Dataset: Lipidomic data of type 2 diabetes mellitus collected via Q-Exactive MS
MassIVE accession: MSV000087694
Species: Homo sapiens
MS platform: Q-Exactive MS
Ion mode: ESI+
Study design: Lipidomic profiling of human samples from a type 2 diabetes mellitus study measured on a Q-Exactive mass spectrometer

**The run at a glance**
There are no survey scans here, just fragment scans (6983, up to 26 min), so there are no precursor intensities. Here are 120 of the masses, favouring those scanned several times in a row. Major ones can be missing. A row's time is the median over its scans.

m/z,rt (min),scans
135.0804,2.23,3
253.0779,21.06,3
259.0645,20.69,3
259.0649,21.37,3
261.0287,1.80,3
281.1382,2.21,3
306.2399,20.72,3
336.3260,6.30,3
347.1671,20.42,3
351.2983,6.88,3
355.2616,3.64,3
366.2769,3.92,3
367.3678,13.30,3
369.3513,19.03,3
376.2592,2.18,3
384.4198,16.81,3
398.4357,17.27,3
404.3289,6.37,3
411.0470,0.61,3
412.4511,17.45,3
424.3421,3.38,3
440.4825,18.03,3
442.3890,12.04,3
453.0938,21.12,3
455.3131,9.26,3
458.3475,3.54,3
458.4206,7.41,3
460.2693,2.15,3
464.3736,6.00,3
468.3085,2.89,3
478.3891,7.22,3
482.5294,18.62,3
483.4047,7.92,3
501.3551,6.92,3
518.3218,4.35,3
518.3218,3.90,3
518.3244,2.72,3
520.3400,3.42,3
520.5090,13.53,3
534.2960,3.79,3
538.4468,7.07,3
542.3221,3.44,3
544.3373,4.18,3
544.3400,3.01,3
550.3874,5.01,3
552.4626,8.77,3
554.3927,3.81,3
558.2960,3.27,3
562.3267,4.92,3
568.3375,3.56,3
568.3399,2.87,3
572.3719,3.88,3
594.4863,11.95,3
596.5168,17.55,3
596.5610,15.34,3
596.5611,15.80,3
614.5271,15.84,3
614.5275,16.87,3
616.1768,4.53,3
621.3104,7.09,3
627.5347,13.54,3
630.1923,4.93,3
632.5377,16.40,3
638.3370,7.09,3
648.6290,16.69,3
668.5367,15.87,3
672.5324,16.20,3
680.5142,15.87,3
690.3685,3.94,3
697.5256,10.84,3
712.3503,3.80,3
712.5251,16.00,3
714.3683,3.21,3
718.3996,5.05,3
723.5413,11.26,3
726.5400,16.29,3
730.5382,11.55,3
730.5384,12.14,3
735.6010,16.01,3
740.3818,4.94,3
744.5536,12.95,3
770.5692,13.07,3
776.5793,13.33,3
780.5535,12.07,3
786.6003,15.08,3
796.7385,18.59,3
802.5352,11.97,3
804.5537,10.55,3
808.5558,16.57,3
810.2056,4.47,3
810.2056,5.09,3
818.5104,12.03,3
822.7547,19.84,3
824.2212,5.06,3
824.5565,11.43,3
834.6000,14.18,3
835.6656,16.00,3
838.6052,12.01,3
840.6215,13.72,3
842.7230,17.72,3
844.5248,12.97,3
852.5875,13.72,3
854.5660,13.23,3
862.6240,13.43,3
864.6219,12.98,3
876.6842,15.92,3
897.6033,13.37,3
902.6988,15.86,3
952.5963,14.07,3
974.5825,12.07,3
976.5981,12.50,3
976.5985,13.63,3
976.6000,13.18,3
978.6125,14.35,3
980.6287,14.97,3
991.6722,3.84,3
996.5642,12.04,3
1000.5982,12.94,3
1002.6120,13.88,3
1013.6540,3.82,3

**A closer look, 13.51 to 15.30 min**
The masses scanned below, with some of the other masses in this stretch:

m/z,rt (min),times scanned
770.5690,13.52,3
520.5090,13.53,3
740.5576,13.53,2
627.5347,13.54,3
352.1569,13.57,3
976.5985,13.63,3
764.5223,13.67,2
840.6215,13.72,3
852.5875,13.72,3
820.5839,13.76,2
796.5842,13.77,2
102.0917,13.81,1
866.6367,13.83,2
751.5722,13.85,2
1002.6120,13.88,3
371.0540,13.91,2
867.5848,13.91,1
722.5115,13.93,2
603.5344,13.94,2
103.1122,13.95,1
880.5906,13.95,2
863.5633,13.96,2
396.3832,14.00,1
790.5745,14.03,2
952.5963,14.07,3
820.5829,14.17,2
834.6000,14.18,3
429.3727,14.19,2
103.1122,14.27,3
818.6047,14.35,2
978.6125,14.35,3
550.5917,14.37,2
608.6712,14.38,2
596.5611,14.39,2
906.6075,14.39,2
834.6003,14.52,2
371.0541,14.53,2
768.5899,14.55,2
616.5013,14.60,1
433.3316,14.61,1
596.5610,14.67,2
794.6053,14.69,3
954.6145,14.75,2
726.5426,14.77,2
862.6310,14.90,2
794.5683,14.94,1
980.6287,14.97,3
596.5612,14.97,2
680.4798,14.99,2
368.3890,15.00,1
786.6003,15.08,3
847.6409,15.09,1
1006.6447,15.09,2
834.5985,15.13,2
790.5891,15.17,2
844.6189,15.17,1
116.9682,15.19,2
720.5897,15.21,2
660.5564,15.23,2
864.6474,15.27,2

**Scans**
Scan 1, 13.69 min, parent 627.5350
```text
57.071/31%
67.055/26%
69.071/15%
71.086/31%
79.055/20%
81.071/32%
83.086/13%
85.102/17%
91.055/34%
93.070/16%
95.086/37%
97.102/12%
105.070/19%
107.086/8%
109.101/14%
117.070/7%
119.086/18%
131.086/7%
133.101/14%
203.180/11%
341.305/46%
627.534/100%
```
Tentative composition C41H71O4+.

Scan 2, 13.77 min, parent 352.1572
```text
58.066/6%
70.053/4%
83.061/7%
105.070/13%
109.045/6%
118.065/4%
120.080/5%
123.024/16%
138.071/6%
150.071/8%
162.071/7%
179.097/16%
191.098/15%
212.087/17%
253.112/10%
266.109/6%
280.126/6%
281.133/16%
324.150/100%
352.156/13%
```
Small ions: 105.070 C8H9+, 83.061 C4H7N2+.

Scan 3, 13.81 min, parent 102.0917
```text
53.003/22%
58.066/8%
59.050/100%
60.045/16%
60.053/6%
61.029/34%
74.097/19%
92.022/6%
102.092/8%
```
Neutral losses: CO to 74.097, C3H6 to 60.045. Tentative composition C5H12NO+.

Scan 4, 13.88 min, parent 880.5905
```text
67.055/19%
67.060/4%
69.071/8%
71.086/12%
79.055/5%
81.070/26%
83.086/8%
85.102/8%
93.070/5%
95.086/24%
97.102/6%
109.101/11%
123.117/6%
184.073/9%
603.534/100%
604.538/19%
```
phosphatidylinositol; PI 36:2; C45H83O13P; [M+NH4]+. Only the total of carbons and double bonds is known.

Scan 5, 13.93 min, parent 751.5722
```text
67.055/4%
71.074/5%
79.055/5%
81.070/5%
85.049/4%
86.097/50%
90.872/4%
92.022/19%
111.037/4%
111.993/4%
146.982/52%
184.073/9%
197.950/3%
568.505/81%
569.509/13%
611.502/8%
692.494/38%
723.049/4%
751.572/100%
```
The ion is C41H81N2NaO6P+.

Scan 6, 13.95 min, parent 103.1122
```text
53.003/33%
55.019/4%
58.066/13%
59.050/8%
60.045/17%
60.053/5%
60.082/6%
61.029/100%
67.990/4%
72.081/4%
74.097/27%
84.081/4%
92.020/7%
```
Small ions: 74.097 C4H12N+, 60.082 C3H10N+.

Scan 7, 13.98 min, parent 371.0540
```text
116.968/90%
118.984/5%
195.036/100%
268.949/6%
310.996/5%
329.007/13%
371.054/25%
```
Likely metal adduct ion.

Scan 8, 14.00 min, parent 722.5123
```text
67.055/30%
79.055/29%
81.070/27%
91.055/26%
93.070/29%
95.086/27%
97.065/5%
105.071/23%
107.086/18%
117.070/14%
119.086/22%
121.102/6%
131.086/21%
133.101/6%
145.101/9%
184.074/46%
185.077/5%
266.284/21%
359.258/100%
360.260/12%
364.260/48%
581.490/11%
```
The ion is C41H73NO7P+. Class: Glycerophospholipids.

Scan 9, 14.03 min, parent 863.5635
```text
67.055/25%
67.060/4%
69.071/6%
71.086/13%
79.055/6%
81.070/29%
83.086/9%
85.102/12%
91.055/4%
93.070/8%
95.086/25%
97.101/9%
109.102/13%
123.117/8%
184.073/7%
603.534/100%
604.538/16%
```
Appears at about the same time as scan 4, and together they fit one molecule, C45H83O13P, as [M+NH4]+ there and [M+H]+ here. That would make the ion C45H84O13P+.

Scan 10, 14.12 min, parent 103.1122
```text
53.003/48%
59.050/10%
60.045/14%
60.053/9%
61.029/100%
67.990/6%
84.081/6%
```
Small ions: 59.050 C3H7O+.

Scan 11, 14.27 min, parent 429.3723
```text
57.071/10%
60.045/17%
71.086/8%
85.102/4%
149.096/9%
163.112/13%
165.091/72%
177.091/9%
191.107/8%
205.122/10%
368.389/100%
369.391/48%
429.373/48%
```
Tentative composition C29H49O2+. Some main peaks are unassigned, so the spectrum may be mixed.

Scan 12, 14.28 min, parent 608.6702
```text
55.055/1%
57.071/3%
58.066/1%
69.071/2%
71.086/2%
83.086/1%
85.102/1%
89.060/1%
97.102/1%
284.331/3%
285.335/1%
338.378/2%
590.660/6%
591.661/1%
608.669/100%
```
The ion is C41H86NO+.

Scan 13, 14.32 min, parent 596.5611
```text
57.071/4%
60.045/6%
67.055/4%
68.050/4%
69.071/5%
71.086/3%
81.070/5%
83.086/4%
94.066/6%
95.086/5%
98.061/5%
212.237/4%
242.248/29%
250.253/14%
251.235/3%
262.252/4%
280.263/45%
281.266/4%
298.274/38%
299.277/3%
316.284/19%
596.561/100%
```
Tentative composition C37H74NO4+.

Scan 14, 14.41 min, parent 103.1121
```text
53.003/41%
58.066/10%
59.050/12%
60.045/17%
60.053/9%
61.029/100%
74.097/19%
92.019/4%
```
Small ions: 74.097 C4H12N+, 58.066 C3H8N+.

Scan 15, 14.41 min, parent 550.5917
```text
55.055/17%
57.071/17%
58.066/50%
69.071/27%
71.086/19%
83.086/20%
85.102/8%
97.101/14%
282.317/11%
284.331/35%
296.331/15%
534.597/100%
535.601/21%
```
The ion is C37H76NO+.

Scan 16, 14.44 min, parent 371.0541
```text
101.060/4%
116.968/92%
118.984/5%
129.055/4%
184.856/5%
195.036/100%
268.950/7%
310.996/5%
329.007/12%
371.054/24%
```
Likely metal adduct ion.

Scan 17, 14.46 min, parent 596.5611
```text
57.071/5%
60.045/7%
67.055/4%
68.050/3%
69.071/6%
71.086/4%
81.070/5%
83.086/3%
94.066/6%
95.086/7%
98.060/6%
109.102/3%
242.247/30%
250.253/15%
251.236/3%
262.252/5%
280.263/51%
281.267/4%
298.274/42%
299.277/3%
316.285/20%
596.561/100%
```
Tentative composition C37H74NO4+.

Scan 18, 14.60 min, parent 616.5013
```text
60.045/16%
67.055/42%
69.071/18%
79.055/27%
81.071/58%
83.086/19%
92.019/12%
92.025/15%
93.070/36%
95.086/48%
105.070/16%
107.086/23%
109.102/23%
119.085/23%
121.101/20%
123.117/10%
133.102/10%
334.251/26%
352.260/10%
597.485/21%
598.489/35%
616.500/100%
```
Tentative composition C39H67O5+. What was isolated is the M+1 isotope of that ion.

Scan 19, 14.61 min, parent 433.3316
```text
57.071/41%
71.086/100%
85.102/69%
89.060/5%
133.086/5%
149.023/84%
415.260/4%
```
Likely formula C27H44O4 ([M+H]+, ion C27H45O4+).
Structure candidates for C27H44O4 [M+H]+, most likely first:
  0.14 CC(C)CCCCCCCOC(=O)c1ccccc1C(=O)OCCCCCCC(C)C
  0.09 2-O-decyl 1-O-nonyl benzene-1,2-dicarboxylate, CCCCCCCCCCOC(=O)c1ccccc1C(=O)OCCCCCCCCC
  0.77 something else

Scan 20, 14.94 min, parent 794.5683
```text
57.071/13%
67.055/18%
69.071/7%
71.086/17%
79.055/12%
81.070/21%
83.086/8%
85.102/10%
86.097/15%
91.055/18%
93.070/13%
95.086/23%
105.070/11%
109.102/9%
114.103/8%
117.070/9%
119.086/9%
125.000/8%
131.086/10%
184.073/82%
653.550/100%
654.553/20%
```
Neutral losses: C2H8NO4P to 653.550. The ion is C45H81NO8P+.

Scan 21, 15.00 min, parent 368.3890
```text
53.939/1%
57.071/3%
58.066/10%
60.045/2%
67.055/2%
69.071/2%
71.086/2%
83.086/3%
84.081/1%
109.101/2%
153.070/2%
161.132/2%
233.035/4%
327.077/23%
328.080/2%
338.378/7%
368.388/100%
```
Small ions: 83.086 C6H11+, 71.086 C5H11+, 69.071 C5H9+, 58.066 C3H8N+, 57.071 C4H9+.

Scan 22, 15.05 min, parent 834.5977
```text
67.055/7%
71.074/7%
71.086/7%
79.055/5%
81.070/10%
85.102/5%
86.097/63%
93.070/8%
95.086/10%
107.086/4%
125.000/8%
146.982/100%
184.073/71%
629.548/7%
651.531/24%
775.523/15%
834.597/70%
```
Likely formula C46H86NO8P ([M+Na]+, ion C46H86NNaO8P+). Class: Glycerophospholipids.

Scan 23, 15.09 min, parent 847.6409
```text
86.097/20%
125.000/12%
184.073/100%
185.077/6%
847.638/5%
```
Likely the lipid PC O-42:7 (C50H88NO7P, [M+H]+). What was isolated is the M+1 isotope of that ion.

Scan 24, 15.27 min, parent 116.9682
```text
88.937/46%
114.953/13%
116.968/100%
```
Likely inorganic or metal-containing ion.

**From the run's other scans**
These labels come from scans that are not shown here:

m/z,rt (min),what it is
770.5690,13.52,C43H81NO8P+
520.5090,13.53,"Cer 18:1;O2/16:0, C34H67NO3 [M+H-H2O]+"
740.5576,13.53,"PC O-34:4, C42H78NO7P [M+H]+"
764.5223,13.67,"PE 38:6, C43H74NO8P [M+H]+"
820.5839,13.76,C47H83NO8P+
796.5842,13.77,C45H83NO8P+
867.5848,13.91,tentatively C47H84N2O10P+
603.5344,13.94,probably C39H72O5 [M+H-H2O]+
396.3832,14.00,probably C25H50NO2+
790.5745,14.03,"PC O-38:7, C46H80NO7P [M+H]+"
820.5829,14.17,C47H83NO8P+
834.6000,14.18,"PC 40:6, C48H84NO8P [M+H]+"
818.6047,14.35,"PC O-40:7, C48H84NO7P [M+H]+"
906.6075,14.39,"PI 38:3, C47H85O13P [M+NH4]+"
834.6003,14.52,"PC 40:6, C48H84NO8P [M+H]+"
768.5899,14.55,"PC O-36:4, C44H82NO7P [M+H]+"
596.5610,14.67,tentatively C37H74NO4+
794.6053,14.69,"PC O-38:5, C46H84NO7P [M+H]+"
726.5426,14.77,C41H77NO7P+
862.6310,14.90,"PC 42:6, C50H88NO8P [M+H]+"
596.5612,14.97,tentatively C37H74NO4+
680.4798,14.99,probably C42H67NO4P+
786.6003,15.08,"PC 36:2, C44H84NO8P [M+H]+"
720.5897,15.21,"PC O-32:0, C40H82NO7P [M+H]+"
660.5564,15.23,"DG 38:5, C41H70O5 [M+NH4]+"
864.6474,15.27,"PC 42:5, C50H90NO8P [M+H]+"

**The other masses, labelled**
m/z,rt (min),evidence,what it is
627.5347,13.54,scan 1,tentatively C41H71O4+
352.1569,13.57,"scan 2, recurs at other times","no label (perhaps background, or a peak's tail)"
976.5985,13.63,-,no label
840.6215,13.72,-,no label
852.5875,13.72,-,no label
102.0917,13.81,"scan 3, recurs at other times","tentatively C5H12NO+ (perhaps background, or a peak's tail)"
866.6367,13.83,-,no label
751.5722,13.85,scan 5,probably C41H81N2NaO6P+
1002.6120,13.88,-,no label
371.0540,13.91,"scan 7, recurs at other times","probably a metal adduct ion (perhaps background, or a peak's tail)"
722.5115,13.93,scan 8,C41H73NO7P+
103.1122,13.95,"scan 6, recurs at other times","no label (perhaps background, or a peak's tail)"
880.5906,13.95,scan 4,"PI 36:2, C45H83O13P [M+NH4]+"
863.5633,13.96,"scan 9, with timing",probably [M+H]+ of the molecule that gives 880.5906 (PI 36:2)
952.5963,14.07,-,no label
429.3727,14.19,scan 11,tentatively C29H49O2+ (the spectrum may be mixed)
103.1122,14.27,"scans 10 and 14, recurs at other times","no label (perhaps background, or a peak's tail)"
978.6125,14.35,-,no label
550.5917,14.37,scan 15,C37H76NO+
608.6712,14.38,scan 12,C41H86NO+
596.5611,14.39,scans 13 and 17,tentatively C37H74NO4+
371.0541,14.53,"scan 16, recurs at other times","probably a metal adduct ion (perhaps background, or a peak's tail)"
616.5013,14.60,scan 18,perhaps an isotope peak of C39H67O5+
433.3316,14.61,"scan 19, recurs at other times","probably C27H44O4 [M+H]+ (perhaps background, or a peak's tail)"
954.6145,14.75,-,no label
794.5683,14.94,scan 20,C45H81NO8P+
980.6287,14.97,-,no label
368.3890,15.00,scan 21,no label
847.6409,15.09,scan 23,perhaps an isotope peak of C50H89NO7P+
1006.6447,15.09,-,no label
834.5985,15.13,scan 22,probably C46H86NO8P [M+Na]+
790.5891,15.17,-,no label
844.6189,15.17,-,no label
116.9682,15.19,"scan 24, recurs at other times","probably an inorganic or metal-containing ion (perhaps background, or a peak's tail)"

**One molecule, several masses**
- At 13.95 min, 2 masses probably come from one molecule, PI 36:2 (C45H83O13P): 880.5906 [M+NH4]+ and 863.5633 [M+H]+.